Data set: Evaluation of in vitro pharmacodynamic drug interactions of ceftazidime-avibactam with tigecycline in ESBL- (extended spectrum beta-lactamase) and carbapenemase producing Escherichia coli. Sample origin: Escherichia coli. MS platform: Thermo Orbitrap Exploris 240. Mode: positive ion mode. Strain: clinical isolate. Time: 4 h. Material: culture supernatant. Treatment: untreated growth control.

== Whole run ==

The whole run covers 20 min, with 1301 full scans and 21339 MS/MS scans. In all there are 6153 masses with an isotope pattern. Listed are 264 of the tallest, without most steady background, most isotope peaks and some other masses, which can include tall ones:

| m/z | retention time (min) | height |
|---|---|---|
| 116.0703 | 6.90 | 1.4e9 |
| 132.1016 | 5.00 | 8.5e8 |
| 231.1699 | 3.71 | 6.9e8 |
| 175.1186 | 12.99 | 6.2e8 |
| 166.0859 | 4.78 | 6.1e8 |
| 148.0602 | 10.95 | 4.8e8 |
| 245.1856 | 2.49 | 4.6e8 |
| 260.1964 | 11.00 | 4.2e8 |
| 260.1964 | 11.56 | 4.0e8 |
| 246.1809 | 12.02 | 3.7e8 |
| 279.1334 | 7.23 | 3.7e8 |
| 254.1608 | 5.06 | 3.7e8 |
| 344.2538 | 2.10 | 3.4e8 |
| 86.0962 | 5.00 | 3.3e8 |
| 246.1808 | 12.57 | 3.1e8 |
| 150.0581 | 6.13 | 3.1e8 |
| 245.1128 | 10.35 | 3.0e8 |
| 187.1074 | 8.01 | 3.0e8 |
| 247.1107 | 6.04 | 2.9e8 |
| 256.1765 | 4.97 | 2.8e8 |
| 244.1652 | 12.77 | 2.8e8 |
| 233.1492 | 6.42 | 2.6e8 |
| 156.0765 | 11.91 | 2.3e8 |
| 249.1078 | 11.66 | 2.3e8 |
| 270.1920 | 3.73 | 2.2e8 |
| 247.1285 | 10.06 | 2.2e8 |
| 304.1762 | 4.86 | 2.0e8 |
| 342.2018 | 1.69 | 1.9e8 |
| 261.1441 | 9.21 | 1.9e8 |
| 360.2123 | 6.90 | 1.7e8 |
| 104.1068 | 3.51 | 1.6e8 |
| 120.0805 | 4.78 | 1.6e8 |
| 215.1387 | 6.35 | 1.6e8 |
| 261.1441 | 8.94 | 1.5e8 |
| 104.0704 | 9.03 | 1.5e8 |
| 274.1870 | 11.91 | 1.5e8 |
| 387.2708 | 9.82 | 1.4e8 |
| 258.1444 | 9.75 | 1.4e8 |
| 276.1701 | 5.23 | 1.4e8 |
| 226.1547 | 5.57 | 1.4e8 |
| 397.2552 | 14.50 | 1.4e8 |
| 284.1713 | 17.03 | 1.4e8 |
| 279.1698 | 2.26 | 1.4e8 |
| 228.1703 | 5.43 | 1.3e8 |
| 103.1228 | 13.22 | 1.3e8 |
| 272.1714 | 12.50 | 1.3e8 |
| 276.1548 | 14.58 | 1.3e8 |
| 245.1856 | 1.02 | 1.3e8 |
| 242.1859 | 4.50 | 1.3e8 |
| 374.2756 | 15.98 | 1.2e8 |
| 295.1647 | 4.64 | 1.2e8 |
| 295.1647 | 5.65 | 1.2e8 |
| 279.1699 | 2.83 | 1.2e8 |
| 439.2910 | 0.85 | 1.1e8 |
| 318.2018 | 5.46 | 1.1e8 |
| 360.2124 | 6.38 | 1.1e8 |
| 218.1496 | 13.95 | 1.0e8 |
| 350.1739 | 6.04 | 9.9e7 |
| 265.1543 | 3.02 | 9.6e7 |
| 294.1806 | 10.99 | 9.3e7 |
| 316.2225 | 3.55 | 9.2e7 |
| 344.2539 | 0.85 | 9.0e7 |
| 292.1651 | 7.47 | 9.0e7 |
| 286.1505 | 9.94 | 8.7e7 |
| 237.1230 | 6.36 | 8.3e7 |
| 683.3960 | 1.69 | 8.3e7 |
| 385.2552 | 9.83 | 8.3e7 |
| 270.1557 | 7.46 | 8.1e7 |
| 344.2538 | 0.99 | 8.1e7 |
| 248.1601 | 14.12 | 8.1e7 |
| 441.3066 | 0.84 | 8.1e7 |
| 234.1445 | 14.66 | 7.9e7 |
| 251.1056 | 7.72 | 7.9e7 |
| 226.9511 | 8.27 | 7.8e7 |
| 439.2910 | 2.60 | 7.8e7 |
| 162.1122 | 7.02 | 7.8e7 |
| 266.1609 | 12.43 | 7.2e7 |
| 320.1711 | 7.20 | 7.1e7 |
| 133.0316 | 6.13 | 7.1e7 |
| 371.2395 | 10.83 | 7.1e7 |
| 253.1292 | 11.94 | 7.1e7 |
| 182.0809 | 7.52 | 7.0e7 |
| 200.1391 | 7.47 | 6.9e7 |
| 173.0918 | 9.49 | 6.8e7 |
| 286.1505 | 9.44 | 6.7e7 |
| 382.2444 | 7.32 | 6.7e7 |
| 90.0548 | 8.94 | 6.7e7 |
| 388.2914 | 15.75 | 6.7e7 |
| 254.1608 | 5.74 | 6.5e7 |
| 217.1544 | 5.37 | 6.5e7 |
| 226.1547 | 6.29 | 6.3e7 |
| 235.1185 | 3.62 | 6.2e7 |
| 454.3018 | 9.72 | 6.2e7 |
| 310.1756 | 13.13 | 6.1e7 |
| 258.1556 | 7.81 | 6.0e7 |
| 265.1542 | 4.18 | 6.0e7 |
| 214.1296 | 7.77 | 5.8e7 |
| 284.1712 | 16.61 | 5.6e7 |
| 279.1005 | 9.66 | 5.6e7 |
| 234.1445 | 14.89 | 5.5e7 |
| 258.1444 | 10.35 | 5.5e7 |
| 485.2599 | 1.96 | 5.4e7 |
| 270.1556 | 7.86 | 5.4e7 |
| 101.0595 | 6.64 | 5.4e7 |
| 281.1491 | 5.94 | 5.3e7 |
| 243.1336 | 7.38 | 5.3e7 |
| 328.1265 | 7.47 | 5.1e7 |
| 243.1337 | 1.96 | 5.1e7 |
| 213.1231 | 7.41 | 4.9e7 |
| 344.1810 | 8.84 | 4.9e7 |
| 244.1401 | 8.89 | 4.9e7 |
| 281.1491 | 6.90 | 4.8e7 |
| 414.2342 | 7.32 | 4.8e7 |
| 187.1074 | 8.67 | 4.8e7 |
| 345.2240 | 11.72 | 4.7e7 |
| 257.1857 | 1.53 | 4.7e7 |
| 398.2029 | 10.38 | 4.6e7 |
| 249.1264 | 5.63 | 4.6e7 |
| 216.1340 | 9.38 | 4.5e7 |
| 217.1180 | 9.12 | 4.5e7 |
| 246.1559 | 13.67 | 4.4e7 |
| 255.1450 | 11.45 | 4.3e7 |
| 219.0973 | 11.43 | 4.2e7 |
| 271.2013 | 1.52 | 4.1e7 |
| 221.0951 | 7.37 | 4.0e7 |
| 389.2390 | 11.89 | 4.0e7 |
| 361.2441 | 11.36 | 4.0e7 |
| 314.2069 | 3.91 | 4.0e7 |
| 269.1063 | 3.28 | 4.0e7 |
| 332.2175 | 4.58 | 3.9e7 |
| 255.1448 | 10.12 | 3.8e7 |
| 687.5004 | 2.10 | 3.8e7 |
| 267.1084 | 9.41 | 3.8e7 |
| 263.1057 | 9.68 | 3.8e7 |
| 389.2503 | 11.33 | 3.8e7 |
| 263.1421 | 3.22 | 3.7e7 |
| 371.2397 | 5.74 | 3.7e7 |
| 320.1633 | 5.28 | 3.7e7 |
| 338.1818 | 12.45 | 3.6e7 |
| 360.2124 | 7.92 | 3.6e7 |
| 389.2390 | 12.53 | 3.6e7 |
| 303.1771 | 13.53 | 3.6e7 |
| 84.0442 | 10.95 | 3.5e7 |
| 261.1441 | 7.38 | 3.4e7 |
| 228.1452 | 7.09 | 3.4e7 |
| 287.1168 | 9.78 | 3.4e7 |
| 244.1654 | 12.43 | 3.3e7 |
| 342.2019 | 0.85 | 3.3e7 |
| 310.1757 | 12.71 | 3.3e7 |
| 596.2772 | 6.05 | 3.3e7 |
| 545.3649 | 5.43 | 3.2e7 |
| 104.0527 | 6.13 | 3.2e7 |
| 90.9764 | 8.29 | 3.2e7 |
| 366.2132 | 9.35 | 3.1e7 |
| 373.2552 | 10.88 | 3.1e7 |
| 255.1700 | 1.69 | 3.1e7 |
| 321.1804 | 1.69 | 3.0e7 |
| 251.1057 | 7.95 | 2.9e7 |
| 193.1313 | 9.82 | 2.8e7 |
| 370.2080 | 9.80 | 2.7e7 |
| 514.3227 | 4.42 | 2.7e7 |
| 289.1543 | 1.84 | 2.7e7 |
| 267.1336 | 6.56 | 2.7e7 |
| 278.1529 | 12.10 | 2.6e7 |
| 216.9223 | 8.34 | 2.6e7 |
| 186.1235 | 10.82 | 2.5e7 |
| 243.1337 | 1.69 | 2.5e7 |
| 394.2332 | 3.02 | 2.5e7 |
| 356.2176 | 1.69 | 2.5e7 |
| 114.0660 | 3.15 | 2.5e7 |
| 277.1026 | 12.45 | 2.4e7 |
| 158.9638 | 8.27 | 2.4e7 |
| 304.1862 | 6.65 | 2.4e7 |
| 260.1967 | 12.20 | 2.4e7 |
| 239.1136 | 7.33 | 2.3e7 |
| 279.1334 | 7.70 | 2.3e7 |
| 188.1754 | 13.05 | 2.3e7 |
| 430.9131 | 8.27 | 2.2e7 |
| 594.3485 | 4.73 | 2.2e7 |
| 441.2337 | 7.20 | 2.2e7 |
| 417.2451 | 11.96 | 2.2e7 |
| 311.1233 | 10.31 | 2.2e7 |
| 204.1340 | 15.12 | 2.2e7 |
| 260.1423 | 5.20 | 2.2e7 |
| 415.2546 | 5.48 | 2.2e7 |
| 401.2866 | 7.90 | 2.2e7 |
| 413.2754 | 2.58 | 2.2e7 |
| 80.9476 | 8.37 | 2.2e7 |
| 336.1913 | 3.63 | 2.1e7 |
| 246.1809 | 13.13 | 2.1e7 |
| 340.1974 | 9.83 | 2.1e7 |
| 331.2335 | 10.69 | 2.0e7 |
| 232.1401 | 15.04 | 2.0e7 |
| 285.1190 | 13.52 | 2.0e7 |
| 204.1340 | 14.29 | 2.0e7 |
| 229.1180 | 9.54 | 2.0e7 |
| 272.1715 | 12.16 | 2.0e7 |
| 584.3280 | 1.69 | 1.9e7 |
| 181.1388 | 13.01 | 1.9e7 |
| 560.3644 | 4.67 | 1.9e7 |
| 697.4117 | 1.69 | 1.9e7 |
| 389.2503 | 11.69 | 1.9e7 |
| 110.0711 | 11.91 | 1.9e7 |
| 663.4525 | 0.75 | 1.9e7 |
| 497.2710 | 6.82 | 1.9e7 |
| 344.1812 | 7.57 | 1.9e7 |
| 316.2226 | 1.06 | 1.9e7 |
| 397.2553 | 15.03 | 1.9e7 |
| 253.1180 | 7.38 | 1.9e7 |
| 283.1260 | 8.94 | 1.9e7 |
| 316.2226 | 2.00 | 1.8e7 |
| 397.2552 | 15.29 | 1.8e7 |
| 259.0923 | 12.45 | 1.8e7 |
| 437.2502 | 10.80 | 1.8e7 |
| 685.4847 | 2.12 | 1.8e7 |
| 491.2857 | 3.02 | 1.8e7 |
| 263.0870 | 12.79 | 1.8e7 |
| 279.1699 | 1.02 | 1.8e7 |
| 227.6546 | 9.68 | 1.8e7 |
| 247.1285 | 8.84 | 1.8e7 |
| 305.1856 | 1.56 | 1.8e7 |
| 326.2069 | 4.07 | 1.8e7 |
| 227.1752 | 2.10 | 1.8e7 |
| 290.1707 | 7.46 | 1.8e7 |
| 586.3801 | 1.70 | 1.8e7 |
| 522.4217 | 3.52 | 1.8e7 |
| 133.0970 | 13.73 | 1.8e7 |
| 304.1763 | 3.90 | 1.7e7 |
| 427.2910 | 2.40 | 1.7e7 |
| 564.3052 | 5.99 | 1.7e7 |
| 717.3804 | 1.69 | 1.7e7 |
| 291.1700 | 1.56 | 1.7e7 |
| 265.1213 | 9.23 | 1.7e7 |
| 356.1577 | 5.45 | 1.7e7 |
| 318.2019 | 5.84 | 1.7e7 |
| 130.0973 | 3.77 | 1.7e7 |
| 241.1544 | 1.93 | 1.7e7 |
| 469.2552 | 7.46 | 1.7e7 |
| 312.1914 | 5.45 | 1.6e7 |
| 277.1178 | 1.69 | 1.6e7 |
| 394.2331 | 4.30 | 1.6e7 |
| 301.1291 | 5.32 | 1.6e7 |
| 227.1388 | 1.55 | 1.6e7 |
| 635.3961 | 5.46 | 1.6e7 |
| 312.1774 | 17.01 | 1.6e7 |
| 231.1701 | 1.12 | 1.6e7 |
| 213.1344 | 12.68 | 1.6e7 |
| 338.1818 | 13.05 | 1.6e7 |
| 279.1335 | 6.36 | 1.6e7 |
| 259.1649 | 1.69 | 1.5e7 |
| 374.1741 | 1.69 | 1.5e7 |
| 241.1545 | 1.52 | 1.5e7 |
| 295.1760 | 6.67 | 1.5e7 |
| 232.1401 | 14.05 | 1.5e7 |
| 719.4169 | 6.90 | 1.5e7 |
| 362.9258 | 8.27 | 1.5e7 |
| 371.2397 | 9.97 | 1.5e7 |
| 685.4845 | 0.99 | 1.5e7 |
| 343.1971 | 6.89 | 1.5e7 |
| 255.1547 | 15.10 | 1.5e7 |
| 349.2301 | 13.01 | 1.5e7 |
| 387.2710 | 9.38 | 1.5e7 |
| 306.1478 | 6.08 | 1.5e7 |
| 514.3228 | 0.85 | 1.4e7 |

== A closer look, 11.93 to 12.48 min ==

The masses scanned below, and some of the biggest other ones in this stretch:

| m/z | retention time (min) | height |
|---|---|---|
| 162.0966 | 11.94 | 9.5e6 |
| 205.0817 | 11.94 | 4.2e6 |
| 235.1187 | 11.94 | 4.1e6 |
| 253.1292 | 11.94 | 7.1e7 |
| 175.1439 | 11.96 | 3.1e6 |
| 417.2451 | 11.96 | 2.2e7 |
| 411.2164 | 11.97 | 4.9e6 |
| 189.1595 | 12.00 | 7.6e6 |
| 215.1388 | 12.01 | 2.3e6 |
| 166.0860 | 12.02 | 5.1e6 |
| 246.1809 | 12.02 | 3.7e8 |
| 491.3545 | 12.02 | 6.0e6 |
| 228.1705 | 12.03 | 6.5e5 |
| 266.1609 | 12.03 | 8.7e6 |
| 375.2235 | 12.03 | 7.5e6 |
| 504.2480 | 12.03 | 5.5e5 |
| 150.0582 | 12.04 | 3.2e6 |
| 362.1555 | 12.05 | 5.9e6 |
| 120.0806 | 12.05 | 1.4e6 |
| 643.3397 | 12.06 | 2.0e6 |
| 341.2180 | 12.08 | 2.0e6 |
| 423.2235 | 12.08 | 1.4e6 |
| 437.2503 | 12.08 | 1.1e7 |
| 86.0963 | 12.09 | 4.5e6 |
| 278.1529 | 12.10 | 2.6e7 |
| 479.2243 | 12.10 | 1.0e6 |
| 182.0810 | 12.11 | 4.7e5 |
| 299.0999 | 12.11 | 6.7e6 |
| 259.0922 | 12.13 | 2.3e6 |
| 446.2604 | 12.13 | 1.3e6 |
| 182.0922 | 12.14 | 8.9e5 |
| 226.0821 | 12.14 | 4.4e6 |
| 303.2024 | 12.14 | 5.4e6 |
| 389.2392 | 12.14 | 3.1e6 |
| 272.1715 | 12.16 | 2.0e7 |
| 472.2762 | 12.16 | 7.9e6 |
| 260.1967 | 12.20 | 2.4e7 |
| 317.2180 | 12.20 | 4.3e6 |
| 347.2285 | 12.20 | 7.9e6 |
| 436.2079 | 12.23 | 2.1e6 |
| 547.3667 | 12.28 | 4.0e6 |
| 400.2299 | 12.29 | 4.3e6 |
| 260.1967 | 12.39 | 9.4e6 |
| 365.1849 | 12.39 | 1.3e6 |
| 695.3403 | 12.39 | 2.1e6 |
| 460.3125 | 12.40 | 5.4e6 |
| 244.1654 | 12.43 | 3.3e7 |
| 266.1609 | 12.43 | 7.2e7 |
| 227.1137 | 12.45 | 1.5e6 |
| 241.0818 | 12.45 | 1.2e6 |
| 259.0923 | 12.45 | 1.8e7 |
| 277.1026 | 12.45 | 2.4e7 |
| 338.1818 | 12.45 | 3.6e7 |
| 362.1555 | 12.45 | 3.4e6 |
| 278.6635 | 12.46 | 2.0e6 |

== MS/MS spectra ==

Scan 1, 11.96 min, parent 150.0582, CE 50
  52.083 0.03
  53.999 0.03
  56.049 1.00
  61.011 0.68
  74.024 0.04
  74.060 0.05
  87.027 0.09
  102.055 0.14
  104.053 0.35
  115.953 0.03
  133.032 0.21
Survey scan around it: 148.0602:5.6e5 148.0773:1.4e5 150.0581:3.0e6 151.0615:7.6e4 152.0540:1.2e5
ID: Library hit: Methionine; C5H11NO2S; [M+H]+; CSCCC(N)C(=O)O. Isomers are not excluded. Compound class: Carboxylic acids and derivatives.
Fragment ions:
- 56.049 = C3H6N+ loss of C2H6O2S
- 61.011 = C2H5S+ loss of C3H7NO2
- 74.024 = C2H4NO2+ loss of C3H8S
- 74.060 = C3H8NO+ loss of C2H4OS
- 87.027 = C4H7S+ loss of CH5NO2
- 102.055 = C4H8NO2+ loss of CH4S
- 104.053 = C4H10NS+ loss of CH2O2
- 133.032 = C5H9O2S+ loss of NH3

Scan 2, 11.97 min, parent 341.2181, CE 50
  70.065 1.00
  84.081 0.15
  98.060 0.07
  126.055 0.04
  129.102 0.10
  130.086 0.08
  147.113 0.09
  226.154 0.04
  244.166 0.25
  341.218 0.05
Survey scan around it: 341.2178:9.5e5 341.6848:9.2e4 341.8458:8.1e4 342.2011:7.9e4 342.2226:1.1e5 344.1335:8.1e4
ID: Level 2: prolylprolyllysine | C16H28N4O4 | [M+H]+ | NCCCCC(NC(=O)C1CCCN1C(=O)C1CCCN1)C(=O)O. Class: Organic Polymers > Polypeptides.
Fragment ions:
- 70.065 = C4H8N+ pyrrolinium (proline/pyrrolidine immonium)
- 84.081 = C5H10N+
- 98.060 = C5H8NO+
- 126.055 = C6H8NO2+
- 129.102 = C6H13N2O+
- 130.086 = C6H12NO2+
- 147.113 = C6H15N2O2+
- 226.154 = C11H20N3O2+
- 244.166 = C11H22N3O3+ loss of C5H7NO
- 341.218 = C16H29N4O4+ precursor

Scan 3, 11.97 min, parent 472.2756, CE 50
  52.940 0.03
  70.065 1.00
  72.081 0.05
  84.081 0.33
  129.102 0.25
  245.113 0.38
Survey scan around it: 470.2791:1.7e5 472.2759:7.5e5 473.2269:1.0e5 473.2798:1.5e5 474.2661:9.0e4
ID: The ion is C21H38N5O7+. (p = 1.00).
Fragment ions:
- 70.065 = C4H8N+
- 72.081 = C4H10N+
- 84.081 = C5H10N+
- 129.102 = C6H13N2O+
- 245.113 = C10H17N2O5+

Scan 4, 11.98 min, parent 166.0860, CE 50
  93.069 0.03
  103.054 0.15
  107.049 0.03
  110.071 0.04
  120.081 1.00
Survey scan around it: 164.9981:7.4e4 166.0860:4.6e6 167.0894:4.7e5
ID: Putatively Phenylalanine (C9H11NO2, [M+H]+): NC(Cc1ccccc1)C(=O)O. Class: Organic acids and derivatives / Carboxylic acids and derivatives.
Fragment ions:
- 93.069 = C7H9+ loss of C2H3NO2
- 103.054 = C8H7+ loss of CH5NO2
- 107.049 = C7H7O+ loss of C2H5NO
- 120.081 = C8H10N+ loss of CH2O2

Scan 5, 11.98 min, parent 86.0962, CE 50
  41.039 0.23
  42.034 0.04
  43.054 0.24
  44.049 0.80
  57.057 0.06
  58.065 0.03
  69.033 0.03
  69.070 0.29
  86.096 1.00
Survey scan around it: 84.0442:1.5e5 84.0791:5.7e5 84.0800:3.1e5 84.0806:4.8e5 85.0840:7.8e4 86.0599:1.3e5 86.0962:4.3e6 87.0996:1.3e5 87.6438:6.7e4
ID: The ion is C5H12N+. (p = 1.00).
Fragment ions:
- 41.039 = C3H5+ loss of C2H7N
- 42.034 = C2H4N+ loss of C3H8
- 43.054 = C3H7+ loss of C2H5N
- 44.049 = C2H6N+ loss of C3H6
- 69.070 = C5H9+ loss of NH3
- 86.096 = C5H12N+ precursor

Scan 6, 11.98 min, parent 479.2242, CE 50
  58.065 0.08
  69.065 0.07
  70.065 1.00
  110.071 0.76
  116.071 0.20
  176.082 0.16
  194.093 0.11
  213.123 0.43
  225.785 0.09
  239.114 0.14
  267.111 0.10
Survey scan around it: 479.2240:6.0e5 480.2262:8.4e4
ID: Likely formula C21H30N6O7 ([M+H]+, ion C21H31N6O7+). (p = 0.99). Class: Polypeptides.
Fragment ions:
- 58.065 = C3H8N+
- 70.065 = C4H8N+
- 110.071 = C5H8N3+
- 116.071 = C5H10NO2+
- 176.082 = C9H10N3O+
- 194.093 = C11H14O3+•
- 213.123 = C10H17N2O3+
- 239.114 = C10H15N4O3+
- 267.111 = C14H13N5O+•

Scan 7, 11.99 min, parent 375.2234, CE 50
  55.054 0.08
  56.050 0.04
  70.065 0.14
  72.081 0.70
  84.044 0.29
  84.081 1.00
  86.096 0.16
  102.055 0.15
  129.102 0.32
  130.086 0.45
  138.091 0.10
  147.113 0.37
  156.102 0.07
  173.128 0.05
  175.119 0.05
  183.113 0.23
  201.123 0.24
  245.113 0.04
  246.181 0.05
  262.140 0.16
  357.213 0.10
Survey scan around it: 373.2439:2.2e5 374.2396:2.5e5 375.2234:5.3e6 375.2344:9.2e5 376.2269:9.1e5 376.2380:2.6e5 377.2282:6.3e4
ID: Likely formula C16H30N4O6 ([M+H]+, ion C16H31N4O6+). (p = 1.00). Class: Polypeptides.
Chance of each structure for C16H30N4O6 [M+H]+:
- glutamylvalyllysine, CC(C)C(NC(=O)C(N)CCC(=O)O)C(=O)NC(CCCCN)C(=O)O (0.53)
- other (0.47)
Fragment ions:
- 55.054 = C4H7+
- 56.050 = C3H6N+
- 70.065 = C4H8N+
- 72.081 = C4H10N+
- 84.044 = C4H6NO+
- 84.081 = C5H10N+
- 86.096 = C5H12N+
- 102.055 = C4H8NO2+
- 129.102 = C6H13N2O+
- 130.086 = C6H12NO2+
- 138.091 = C8H12NO+
- 147.113 = C6H15N2O2+
- 156.102 = C8H14NO2+
- 173.128 = C8H17N2O2+
- 175.119 = C6H15N4O2+
- 183.113 = C9H15N2O2+
- 201.123 = C9H17N2O3+
- 245.113 = C10H17N2O5+
- 246.181 = C11H24N3O3+
- 262.140 = C10H20N3O5+
- 357.213 = C16H29N4O5+ loss of H2O

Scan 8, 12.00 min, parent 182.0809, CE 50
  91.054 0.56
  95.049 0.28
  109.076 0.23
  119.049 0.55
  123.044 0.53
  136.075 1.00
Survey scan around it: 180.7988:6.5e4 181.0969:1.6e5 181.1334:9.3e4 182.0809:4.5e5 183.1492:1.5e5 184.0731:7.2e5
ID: [M+H]+ of Tyrosine (C9H11NO3); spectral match. NC(Cc1ccc(O)cc1)C(=O)O. (Organic acids and derivatives / Carboxylic acids and derivatives).
Fragment ions:
- 91.054 = C7H7+ benzyl/tropylium
- 95.049 = C6H7O+ loss of C3H5NO2
- 119.049 = C8H7O+ loss of CH5NO2
- 123.044 = C7H7O2+ loss of C2H5NO
- 136.075 = C8H10NO+ tyrosine immonium

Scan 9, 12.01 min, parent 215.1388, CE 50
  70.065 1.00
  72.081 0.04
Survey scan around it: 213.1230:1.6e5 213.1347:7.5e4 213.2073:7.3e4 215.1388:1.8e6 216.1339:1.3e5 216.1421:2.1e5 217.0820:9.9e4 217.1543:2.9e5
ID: The ion is C10H19N2O3+. (p = 1.00). Class: Carboxylic acids and derivatives. Possibly formed in the source.
Fragment ions:
- 70.065 = C4H8N+

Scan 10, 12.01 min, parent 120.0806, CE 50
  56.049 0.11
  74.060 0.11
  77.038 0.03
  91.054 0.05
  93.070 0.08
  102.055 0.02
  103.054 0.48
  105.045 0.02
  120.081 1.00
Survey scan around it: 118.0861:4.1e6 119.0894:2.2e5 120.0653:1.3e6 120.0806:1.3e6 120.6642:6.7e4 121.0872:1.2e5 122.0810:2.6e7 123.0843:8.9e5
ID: The ion is C8H10N+. Possibly formed in the source. (p = 1.00).
Fragment ions:
- 56.049 = C3H6N+ loss of C5H4
- 77.038 = C6H5+ loss of C2H5N
- 91.054 = C7H7+ loss of CH3N
- 93.070 = C7H9+ loss of HCN
- 103.054 = C8H7+ loss of NH3
- 120.081 = C8H10N+ precursor

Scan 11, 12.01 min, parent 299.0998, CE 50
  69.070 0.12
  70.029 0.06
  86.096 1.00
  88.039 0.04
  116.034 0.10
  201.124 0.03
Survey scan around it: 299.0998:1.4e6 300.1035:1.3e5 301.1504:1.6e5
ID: Likely formula C9H19N2O7P ([M+H]+, ion C9H20N2O7P+). (p = 0.99). Class: Carboxylic acids and derivatives.
Chance of each structure for C9H19N2O7P [M+H]+:
- CCC(C)C(N)C(=O)NC(COP(=O)(O)O)C(=O)O (in silico) (0.19)
- CC(C)CC(N)C(=O)NC(COP(=O)(O)O)C(=O)O (in silico) (0.04)
- other (0.77)
Fragment ions:
- 69.070 = C5H9+
- 70.029 = C3H4NO+
- 86.096 = C5H12N+
- 116.034 = C4H6NO3+

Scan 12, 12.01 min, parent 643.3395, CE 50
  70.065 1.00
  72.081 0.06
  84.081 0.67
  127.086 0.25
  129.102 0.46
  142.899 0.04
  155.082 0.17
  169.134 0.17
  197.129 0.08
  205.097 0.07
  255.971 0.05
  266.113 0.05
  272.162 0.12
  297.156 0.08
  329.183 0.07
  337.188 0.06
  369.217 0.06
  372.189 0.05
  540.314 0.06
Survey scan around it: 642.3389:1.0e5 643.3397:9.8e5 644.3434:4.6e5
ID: Likely formula C27H46N8O10 ([M+H]+, ion C27H47N8O10+). (p = 0.95). Class: Polypeptides.
Fragment ions:
- 70.065 = C4H8N+
- 72.081 = C4H10N+
- 84.081 = C5H10N+
- 127.086 = C6H11N2O+
- 129.102 = C6H13N2O+
- 155.082 = C7H11N2O2+
- 169.134 = C9H17N2O+
- 197.129 = C10H17N2O2+
- 205.097 = C11H13N2O2+
- 266.113 = C12H16N3O4+
- 272.162 = C13H18N7+
- 329.183 = C15H21N8O+
- 337.188 = C17H21N8+
- 369.217 = C22H29N2O3+
- 540.314 = C24H42N7O7+

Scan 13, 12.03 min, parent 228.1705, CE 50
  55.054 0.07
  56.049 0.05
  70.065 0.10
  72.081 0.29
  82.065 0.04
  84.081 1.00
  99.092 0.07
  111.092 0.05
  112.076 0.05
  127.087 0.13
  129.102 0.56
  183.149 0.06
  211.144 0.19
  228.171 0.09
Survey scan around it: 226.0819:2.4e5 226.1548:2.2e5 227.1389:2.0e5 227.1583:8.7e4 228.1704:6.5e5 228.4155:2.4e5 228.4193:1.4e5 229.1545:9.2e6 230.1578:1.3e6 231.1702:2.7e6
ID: The ion is C11H22N3O2+. (p = 0.98). Class: Carboxylic acids and derivatives.
Fragment ions:
- 55.054 = C4H7+
- 56.049 = C3H6N+
- 70.065 = C4H8N+
- 72.081 = C4H10N+
- 84.081 = C5H10N+
- 99.092 = C5H11N2+
- 111.092 = C6H11N2+
- 112.076 = C6H10NO+
- 127.087 = C6H11N2O+
- 129.102 = C6H13N2O+ loss of C5H9NO
- 183.149 = C10H19N2O+ loss of CH3NO
- 211.144 = C11H19N2O2+ loss of NH3
- 228.171 = C11H22N3O2+ precursor

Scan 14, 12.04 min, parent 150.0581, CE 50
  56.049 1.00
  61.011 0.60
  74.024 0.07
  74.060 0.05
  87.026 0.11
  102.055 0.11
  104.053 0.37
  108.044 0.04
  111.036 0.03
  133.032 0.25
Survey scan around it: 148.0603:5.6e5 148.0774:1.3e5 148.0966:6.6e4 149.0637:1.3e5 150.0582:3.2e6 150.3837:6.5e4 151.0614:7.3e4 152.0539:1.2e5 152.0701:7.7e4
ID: Level 2: Methionine | C5H11NO2S | [M+H]+ | C(CC(N)C(=O)O)SC Regioisomers cannot be ruled out by MS2. Belongs to Organic acids and derivatives > Carboxylic acids and derivatives.
Fragment ions:
- 56.049 = C3H6N+ loss of C2H6O2S
- 61.011 = C2H5S+ loss of C3H7NO2
- 74.024 = C2H4NO2+ loss of C3H8S
- 74.060 = C3H8NO+ loss of C2H4OS
- 87.026 = C4H7S+ loss of CH5NO2
- 102.055 = C4H8NO2+ loss of CH4S
- 104.053 = C4H10NS+ loss of CH2O2
- 133.032 = C5H9O2S+ loss of NH3

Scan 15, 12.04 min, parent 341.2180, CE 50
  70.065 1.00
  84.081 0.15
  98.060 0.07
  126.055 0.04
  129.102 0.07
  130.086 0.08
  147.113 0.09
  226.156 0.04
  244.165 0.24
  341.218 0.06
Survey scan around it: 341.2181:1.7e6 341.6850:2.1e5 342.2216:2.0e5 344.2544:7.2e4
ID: Level 2: prolylprolyllysine | C16H28N4O4 | [M+H]+ | NCCCCC(NC(=O)C1CCCN1C(=O)C1CCCN1)C(=O)O. Belongs to Polypeptides.
Fragment ions:
- 70.065 = C4H8N+ pyrrolinium (proline/pyrrolidine immonium)
- 84.081 = C5H10N+
- 98.060 = C5H8NO+
- 126.055 = C6H8NO2+
- 129.102 = C6H13N2O+
- 130.086 = C6H12NO2+
- 147.113 = C6H15N2O2+
- 226.156 = C11H20N3O2+
- 244.165 = C11H22N3O3+ loss of C5H7NO
- 341.218 = C16H29N4O4+ precursor

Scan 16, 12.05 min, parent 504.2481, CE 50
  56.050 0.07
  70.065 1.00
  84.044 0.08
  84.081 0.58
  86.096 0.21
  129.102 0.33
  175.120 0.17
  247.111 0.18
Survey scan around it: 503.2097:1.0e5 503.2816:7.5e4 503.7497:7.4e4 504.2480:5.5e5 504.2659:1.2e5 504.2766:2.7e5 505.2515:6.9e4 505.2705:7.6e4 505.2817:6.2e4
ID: The ion is C21H38N5O7S+. (p = 0.98). Class: Polypeptides.
Fragment ions:
- 56.050 = C3H6N+
- 70.065 = C4H8N+
- 84.044 = C4H6NO+
- 84.081 = C5H10N+
- 86.096 = C5H12N+
- 129.102 = C6H13N2O+
- 175.120 = C6H15N4O2+

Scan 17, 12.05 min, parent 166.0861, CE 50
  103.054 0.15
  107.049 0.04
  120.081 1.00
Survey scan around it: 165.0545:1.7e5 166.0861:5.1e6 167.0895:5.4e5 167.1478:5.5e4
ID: Phenylalanine, C9H11NO2, [M+H]+, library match (level 2). SMILES NC(Cc1ccccc1)C(=O)O. Class: Carboxylic acids and derivatives.
Fragment ions:
- 103.054 = C8H7+ loss of CH5NO2
- 107.049 = C7H7O+ loss of C2H5NO
- 120.081 = C8H10N+ loss of CH2O2

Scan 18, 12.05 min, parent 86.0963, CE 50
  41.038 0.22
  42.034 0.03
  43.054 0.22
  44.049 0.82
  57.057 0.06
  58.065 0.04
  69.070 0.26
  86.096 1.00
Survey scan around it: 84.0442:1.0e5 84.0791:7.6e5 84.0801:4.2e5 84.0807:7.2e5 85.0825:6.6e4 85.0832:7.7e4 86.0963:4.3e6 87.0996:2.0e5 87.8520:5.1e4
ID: The ion is C5H12N+. (p = 1.00).
Fragment ions:
- 41.038 = C3H5+ loss of C2H7N
- 43.054 = C3H7+ loss of C2H5N
- 44.049 = C2H6N+ loss of C3H6
- 58.065 = C3H8N+ loss of C2H4
- 69.070 = C5H9+ loss of NH3
- 86.096 = C5H12N+ precursor

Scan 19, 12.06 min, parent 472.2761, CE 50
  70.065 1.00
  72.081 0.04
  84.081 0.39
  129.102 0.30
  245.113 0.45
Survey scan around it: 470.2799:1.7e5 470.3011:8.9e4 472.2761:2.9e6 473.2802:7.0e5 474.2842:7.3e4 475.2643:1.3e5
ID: The ion is C21H38N5O7+. (p = 1.00).
Fragment ions:
- 70.065 = C4H8N+
- 72.081 = C4H10N+
- 84.081 = C5H10N+
- 129.102 = C6H13N2O+
- 245.113 = C10H17N2O5+

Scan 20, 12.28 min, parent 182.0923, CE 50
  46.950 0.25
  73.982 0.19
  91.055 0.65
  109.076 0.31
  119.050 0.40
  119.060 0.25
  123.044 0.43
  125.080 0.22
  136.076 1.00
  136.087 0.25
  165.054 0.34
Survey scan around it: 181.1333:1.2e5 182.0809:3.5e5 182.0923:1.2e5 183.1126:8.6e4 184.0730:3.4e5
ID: Likely formula C8H11N3O2 ([M+H]+, ion C8H12N3O2+). The spectrum may be mixed.

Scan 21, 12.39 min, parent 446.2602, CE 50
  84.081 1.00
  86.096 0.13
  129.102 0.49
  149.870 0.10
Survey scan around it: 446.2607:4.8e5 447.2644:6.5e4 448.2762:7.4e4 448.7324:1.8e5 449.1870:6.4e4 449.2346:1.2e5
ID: Likely formula C19H35N5O7 ([M+H]+, ion C19H36N5O7+). (p = 0.97).
Fragment ions:
- 84.081 = C5H10N+
- 86.096 = C5H12N+
- 129.102 = C6H13N2O+

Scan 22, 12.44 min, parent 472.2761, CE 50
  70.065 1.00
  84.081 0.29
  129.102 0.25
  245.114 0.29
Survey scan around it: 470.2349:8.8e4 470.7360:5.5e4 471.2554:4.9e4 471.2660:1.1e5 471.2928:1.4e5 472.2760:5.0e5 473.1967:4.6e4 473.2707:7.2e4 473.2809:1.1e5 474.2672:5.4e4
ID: The ion is C21H38N5O7+. (p = 1.00).
Fragment ions:
- 70.065 = C4H8N+
- 84.081 = C5H10N+
- 129.102 = C6H13N2O+

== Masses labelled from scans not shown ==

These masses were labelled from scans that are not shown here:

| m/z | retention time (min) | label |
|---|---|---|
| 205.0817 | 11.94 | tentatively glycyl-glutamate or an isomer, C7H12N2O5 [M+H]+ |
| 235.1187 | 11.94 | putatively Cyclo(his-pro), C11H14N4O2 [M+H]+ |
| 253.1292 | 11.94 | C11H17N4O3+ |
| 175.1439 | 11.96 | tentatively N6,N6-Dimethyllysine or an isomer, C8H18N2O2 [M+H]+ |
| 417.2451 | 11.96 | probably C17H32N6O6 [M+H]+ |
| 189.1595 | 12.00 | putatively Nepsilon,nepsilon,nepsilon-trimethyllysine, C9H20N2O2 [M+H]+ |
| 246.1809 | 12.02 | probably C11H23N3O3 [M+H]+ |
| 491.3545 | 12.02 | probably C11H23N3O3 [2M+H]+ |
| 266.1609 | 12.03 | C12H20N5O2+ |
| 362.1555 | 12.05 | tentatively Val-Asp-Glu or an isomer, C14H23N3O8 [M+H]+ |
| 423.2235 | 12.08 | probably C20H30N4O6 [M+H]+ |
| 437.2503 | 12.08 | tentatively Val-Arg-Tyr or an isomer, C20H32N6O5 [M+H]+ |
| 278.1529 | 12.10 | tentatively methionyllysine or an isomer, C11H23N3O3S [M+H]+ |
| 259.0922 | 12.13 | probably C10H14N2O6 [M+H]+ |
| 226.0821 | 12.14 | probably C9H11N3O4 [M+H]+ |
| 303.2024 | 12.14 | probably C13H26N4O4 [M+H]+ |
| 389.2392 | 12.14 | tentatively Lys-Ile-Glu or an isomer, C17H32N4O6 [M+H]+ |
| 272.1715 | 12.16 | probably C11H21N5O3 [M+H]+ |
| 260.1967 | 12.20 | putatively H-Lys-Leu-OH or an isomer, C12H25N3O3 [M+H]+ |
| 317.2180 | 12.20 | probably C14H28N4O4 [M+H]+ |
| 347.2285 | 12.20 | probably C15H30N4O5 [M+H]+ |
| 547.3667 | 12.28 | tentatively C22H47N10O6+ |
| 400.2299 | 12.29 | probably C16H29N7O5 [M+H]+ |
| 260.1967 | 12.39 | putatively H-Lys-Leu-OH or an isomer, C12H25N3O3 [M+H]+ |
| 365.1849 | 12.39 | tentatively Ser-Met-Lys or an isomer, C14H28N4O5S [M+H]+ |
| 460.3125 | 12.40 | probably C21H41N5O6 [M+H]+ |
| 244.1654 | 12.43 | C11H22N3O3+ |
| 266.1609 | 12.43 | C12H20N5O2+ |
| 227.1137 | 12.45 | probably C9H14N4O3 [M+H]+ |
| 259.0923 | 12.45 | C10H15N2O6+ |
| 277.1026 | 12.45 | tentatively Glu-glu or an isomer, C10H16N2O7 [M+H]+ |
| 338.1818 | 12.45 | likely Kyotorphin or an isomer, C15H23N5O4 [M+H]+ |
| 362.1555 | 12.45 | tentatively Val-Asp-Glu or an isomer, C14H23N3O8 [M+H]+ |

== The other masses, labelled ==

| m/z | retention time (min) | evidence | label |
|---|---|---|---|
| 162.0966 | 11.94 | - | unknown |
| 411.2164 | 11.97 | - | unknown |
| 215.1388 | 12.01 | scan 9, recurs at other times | C10H19N2O3+ (perhaps background, or a peak's tail) |
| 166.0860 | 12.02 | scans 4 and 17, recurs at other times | putatively Phenylalanine, C9H11NO2 [M+H]+ (perhaps background, or a peak's tail) |
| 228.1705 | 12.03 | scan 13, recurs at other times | C11H22N3O2+ (perhaps background, or a peak's tail) |
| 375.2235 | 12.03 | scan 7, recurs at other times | probably C16H30N4O6 [M+H]+ (perhaps background, or a peak's tail) |
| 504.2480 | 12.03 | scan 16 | C21H38N5O7S+ |
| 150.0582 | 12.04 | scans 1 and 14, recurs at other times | putatively Methionine, C5H11NO2S [M+H]+ (perhaps background, or a peak's tail) |
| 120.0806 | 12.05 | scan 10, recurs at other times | C8H10N+ (perhaps background, or a peak's tail) |
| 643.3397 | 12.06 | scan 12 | probably C27H46N8O10 [M+H]+ |
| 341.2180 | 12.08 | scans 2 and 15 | putatively prolylprolyllysine, C16H28N4O4 [M+H]+ |
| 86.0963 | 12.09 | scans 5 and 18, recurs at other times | C5H12N+ (perhaps background, or a peak's tail) |
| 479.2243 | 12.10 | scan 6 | probably C21H30N6O7 [M+H]+ |
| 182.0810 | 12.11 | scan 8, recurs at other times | putatively Tyrosine, C9H11NO3 [M+H]+ (perhaps background, or a peak's tail) |
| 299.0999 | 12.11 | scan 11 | probably C9H19N2O7P [M+H]+ |
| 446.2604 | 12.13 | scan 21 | probably C19H35N5O7 [M+H]+ |
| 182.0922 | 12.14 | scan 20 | probably C8H11N3O2 [M+H]+ (the spectrum may be mixed) |
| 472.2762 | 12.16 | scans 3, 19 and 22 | C21H38N5O7+ |
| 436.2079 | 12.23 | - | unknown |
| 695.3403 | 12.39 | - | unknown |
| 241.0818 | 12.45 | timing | probably [M+H-2H2O]+ of the molecule that gives 277.1026 (tentatively Glu-glu or an isomer) |
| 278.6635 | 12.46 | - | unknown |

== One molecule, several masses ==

- At 12.45 min, 2 masses probably come from one molecule, tentatively Glu-glu or an isomer (C10H16N2O7): 277.1026 [M+H]+ and 241.0818 [M+H-2H2O]+.